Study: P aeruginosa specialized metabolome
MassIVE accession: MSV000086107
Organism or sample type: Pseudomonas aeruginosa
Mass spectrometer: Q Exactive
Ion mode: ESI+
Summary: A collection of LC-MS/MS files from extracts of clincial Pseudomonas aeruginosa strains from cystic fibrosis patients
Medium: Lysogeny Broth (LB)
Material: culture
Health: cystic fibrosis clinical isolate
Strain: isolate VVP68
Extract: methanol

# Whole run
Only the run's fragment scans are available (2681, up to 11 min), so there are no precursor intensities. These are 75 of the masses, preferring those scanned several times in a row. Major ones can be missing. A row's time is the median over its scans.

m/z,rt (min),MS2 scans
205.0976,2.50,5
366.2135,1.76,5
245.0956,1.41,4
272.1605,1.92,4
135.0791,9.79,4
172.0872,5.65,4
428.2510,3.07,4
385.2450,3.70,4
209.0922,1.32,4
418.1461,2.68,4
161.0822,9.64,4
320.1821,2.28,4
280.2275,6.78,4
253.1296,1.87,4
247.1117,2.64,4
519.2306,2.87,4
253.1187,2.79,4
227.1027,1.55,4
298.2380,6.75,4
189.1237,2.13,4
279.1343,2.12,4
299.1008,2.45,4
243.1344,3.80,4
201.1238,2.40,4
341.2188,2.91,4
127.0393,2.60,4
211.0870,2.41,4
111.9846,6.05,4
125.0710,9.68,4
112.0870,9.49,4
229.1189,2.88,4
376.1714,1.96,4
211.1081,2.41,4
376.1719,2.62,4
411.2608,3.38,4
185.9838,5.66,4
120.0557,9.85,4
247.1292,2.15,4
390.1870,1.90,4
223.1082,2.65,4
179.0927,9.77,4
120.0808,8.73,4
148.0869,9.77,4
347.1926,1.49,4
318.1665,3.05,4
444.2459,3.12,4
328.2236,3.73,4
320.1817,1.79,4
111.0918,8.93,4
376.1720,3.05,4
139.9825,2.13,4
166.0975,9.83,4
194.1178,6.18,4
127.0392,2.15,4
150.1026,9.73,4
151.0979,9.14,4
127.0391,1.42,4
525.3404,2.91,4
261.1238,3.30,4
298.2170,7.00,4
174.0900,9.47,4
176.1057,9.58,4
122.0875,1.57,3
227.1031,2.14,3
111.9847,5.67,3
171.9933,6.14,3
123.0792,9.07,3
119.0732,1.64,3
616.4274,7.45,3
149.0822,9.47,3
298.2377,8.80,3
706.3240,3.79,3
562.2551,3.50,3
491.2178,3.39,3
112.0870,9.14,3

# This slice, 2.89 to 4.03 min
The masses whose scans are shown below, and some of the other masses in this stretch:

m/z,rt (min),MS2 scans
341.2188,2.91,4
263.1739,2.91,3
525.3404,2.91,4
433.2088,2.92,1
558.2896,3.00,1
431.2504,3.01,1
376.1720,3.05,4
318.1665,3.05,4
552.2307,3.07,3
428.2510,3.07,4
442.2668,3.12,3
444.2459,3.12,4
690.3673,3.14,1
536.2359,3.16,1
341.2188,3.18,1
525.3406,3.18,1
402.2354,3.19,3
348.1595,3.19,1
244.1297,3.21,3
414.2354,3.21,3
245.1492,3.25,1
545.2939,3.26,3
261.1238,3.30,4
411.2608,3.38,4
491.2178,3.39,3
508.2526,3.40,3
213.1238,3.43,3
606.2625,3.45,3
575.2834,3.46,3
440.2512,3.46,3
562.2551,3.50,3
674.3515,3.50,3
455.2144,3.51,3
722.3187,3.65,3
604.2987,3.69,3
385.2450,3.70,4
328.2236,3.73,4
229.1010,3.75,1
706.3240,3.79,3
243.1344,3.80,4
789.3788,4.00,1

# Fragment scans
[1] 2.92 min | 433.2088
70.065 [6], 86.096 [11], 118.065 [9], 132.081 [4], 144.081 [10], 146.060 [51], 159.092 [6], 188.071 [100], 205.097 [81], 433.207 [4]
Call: Likely formula C21H28N4O6 ([M+H]+, ion C21H29N4O6+). (p = 0.94)

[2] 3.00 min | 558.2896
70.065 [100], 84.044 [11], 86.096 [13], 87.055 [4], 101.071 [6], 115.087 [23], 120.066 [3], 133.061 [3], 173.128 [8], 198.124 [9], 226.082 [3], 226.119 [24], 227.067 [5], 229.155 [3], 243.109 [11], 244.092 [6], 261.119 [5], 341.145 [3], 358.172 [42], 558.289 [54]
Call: Likely formula C23H39N7O9 ([M+H]+, ion C23H40N7O9+). (p = 0.99). Likely class: Polypeptides.
Ranked candidates for C23H39N7O9 [M+H]+:
- CC(C)CC(NC(=O)C(N)CO)C(=O)N1CCCC1C(=O)NC(CCC(N)=O)C(=O)NC(CC(N)=O)C(=O)O: 0.11
- CCC(C)C(NC(=O)C(N)CO)C(=O)N1CCCC1C(=O)NC(CCC(N)=O)C(=O)NC(CC(N)=O)C(=O)O (in silico): 0.03
- not listed: 0.86

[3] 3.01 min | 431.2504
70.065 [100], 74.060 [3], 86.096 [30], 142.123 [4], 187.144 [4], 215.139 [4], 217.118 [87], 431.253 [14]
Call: Likely formula C19H34N4O7 ([M+H]+, ion C19H35N4O7+). (p = 1.00). Likely class: Polypeptides.
Ranked candidates for C19H34N4O7 [M+H]+:
- CCC(C)C(N)C(=O)NC(C(=O)N1CCCC1C(=O)NC(C(=O)O)C(C)O)C(C)O (in silico): 0.20
- not listed: 0.80

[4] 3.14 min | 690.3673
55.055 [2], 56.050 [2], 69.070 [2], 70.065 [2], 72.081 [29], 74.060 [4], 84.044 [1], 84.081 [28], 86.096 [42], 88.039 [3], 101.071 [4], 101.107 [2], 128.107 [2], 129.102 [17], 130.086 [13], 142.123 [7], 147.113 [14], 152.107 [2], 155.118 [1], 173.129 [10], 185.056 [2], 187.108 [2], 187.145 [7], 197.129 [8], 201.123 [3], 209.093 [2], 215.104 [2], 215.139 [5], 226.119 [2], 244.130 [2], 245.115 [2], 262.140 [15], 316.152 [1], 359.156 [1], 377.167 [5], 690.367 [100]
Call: Fragment formulas: 262.140 C10H20N3O5+, 147.113 C6H15N2O2+, 129.102 C6H13N2O+, 86.096 C5H12N+, 84.081 C5H10N+, 72.081 C4H10N+. Likely formula C29H51N7O12 ([M+H]+, ion C29H52N7O12+). (p = 0.93)

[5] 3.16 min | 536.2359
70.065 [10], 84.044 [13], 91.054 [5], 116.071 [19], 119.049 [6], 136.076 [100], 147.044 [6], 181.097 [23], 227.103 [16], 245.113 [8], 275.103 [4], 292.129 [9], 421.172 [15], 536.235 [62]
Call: Peaks explained: 227.103 C10H15N2O4+, 181.097 C9H13N2O2+, 136.076 C8H10NO+, 116.071 C5H10NO2+. Likely formula C24H33N5O9 ([M+H]+, ion C24H34N5O9+). (p = 0.96).
Ranked candidates for C24H33N5O9 [M+H]+:
- NC(=O)CCC(NC(=O)C(N)Cc1ccc(O)cc1)C(=O)NC(CCC(=O)O)C(=O)N1CCCC1C(=O)O (in silico): 0.23
- not listed: 0.77

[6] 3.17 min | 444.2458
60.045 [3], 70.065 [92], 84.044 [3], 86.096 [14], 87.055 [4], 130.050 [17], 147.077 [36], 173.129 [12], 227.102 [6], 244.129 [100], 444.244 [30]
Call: Assigned ions: 244.129 C10H18N3O4+, 70.065 C4H8N+. Likely formula C19H33N5O7 ([M+H]+, ion C19H34N5O7+). (p = 0.96)

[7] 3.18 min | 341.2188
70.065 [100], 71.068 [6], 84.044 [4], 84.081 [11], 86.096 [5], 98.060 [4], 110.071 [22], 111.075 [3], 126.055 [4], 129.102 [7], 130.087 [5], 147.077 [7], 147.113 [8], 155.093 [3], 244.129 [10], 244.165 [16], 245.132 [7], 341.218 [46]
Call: The ion is C16H29N4O4+. (p = 1.00)

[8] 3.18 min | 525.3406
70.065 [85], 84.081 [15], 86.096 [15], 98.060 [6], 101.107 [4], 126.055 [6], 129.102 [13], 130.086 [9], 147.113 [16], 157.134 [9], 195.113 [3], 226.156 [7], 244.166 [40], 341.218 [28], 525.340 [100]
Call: Assigned ions: 341.218 C16H29N4O4+, 244.166 C11H22N3O3+, 70.065 C4H8N+. Likely formula C25H44N6O6 ([M+H]+, ion C25H45N6O6+). (p = 1.00). Likely class: Polypeptides.
Ranked candidates for C25H44N6O6 [M+H]+:
- CCC(C)C(NC(=O)C(C)N)C(=O)N1CCCC1C(=O)N1CCCC1C(=O)NC(CCCCN)C(=O)O (in silico): 0.15
- CC(C)CC(NC(=O)C(C)N)C(=O)N1CCCC1C(=O)N1CCCC1C(=O)NC(CCCCN)C(=O)O (in silico): 0.09
- not listed: 0.76

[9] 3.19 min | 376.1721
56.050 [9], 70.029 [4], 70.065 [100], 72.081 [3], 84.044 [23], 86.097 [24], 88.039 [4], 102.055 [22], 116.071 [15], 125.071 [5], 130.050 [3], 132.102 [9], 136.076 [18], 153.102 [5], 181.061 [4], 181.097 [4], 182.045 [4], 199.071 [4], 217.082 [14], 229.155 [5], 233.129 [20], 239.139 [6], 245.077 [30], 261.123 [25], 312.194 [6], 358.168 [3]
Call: Likely formula C15H25N3O8 ([M+H]+, ion C15H26N3O8+). (p = 0.94)

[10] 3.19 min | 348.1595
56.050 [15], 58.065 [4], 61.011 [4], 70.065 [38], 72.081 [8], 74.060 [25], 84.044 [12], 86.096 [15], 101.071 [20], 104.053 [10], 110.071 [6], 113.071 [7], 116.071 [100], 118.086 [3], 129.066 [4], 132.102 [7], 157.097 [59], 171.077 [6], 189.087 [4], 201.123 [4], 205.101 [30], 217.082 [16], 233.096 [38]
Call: Tentatively Thr-Met-Pro, CSCCC(NC(=O)C(N)C(C)O)C(=O)N1CCCC1C(=O)O or a related isomer (C14H25N3O5S, [M+H]+). (p = 0.52) Likely class: Carboxylic acids and derivatives.

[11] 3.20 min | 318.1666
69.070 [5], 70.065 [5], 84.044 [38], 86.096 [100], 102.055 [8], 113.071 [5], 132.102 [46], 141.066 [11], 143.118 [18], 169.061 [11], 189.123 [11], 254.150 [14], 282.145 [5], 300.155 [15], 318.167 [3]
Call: Likely formula C13H23N3O6 ([M+H]+, ion C13H24N3O6+). (p = 0.99). Likely class: Carboxylic acids and derivatives.
Ranked candidates for C13H23N3O6 [M+H]+:
- Glu-Gly-Leu, CC(C)CC(NC(=O)CNC(=O)C(N)CCC(=O)O)C(=O)O: 0.16
- Glu-Gly-Ile, CCC(C)C(NC(=O)CNC(=O)C(N)CCC(=O)O)C(=O)O: 0.08
- not listed: 0.76

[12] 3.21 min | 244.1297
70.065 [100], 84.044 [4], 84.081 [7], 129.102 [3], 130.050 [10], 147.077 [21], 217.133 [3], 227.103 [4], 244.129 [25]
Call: The ion is C10H18N3O4+. (p = 1.00)

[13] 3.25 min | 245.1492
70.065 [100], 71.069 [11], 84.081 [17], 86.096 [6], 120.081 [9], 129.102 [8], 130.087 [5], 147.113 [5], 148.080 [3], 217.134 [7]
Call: Candidate ion formulas, none certain: C11H21N2O4+ 0.11. Small ions: 129.102 C6H13N2O+, 86.096 C5H12N+, 84.081 C5H10N+, 70.065 C4H8N+. Possible markers: 84.081 (lysine or pipecolate immonium), 70.065 (proline immonium).

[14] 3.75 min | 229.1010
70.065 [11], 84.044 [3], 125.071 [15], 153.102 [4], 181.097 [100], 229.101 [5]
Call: Fragments: 181.097 C9H13N2O2+, 125.071 C6H9N2O+, 70.065 C4H8N+. Tentatively cyclo(methionylpropyl), CSCCC1NC(=O)C2CCCN2C1=O or a related isomer (C10H16N2O2S, [M+H]+). (p = 0.60)

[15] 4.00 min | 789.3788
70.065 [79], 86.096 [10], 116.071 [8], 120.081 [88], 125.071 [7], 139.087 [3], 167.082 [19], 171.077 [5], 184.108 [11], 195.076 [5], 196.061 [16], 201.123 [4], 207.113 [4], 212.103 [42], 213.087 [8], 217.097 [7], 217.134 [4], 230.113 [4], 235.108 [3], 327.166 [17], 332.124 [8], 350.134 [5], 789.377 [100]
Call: The ion is C36H53N8O12+. (p = 0.98) Likely class: Polypeptides.

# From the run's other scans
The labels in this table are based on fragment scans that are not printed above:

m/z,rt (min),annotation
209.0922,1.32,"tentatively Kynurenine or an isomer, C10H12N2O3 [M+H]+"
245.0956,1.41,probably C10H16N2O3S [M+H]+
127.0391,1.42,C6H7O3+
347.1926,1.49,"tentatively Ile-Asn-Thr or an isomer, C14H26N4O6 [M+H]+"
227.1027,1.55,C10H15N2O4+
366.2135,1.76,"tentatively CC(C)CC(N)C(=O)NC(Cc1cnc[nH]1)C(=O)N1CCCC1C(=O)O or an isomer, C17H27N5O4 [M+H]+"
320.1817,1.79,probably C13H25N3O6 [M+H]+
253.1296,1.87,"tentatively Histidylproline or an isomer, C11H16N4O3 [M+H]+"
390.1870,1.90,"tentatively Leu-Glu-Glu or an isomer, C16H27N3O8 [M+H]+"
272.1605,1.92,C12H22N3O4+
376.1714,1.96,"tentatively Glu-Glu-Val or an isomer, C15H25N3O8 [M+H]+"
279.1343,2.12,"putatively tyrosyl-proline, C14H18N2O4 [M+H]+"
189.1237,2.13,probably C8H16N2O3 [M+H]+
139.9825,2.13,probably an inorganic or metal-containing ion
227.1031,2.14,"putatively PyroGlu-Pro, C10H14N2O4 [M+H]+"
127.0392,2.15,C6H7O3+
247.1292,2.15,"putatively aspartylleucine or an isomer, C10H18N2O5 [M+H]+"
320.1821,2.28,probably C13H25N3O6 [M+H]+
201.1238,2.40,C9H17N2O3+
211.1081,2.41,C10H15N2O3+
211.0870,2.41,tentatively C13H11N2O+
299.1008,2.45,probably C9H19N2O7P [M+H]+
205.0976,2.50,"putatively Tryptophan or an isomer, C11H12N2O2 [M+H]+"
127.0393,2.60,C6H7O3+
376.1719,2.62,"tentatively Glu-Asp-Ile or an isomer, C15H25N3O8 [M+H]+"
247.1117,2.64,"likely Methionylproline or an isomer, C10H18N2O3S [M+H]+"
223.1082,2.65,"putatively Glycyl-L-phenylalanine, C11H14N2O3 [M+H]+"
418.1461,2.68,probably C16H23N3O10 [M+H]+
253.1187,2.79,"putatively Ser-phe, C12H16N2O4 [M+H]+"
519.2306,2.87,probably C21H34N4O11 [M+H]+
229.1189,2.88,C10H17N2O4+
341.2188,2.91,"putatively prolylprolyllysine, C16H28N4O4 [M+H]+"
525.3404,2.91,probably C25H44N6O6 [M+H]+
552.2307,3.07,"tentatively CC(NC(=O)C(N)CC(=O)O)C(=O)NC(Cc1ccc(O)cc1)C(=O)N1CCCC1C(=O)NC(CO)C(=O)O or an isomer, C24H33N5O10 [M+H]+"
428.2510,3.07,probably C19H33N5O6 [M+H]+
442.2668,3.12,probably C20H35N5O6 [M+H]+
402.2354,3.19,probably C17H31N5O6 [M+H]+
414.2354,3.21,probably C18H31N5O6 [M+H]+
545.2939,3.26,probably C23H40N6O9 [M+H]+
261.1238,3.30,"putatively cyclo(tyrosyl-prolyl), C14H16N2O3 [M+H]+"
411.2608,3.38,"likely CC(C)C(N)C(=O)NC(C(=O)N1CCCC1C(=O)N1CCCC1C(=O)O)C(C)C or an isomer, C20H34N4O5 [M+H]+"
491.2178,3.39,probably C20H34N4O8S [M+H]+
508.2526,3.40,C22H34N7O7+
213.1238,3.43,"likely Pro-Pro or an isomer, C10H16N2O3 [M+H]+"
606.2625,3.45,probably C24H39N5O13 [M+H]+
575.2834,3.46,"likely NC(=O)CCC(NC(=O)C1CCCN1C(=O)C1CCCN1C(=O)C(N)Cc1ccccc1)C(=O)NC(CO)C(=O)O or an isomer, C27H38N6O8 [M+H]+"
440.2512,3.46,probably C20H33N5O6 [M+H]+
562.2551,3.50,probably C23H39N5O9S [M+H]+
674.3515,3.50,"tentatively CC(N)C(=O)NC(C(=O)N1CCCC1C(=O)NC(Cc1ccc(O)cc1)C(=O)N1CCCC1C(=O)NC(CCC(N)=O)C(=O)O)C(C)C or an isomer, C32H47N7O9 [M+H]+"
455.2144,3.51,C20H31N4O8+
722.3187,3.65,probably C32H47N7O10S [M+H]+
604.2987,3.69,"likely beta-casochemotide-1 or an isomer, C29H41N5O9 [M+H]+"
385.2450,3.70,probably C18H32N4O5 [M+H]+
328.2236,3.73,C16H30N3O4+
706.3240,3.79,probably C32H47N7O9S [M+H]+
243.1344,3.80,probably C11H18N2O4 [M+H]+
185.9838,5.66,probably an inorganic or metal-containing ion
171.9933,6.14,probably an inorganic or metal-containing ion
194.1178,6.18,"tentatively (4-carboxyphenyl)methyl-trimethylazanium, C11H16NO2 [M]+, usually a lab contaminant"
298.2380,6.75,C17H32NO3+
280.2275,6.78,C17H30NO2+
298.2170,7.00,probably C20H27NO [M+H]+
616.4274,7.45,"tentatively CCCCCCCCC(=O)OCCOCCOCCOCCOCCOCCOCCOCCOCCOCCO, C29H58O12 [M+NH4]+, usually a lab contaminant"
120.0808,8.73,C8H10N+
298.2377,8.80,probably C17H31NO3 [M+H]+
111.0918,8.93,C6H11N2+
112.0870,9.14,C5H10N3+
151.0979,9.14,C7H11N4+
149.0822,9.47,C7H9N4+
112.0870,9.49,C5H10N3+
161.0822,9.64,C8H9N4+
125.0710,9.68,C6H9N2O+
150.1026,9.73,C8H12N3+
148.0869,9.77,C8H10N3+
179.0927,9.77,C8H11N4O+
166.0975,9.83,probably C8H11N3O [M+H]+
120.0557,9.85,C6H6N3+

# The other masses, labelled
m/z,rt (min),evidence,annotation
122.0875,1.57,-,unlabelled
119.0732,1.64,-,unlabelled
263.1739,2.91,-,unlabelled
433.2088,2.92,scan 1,probably C21H28N4O6 [M+H]+
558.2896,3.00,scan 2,probably C23H39N7O9 [M+H]+
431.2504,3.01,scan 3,probably C19H34N4O7 [M+H]+
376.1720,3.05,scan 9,probably C15H25N3O8 [M+H]+
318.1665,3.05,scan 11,probably C13H23N3O6 [M+H]+
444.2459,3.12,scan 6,probably C19H33N5O7 [M+H]+
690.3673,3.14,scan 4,probably C29H51N7O12 [M+H]+
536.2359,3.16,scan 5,probably C24H33N5O9 [M+H]+
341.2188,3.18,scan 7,C16H29N4O4+
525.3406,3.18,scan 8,probably C25H44N6O6 [M+H]+
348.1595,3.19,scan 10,"tentatively Thr-Met-Pro or an isomer, C14H25N3O5S [M+H]+"
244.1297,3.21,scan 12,C10H18N3O4+
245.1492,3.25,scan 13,unlabelled
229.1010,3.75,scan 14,"tentatively cyclo(methionylpropyl) or an isomer, C10H16N2O2S [M+H]+"
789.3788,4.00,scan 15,C36H53N8O12+
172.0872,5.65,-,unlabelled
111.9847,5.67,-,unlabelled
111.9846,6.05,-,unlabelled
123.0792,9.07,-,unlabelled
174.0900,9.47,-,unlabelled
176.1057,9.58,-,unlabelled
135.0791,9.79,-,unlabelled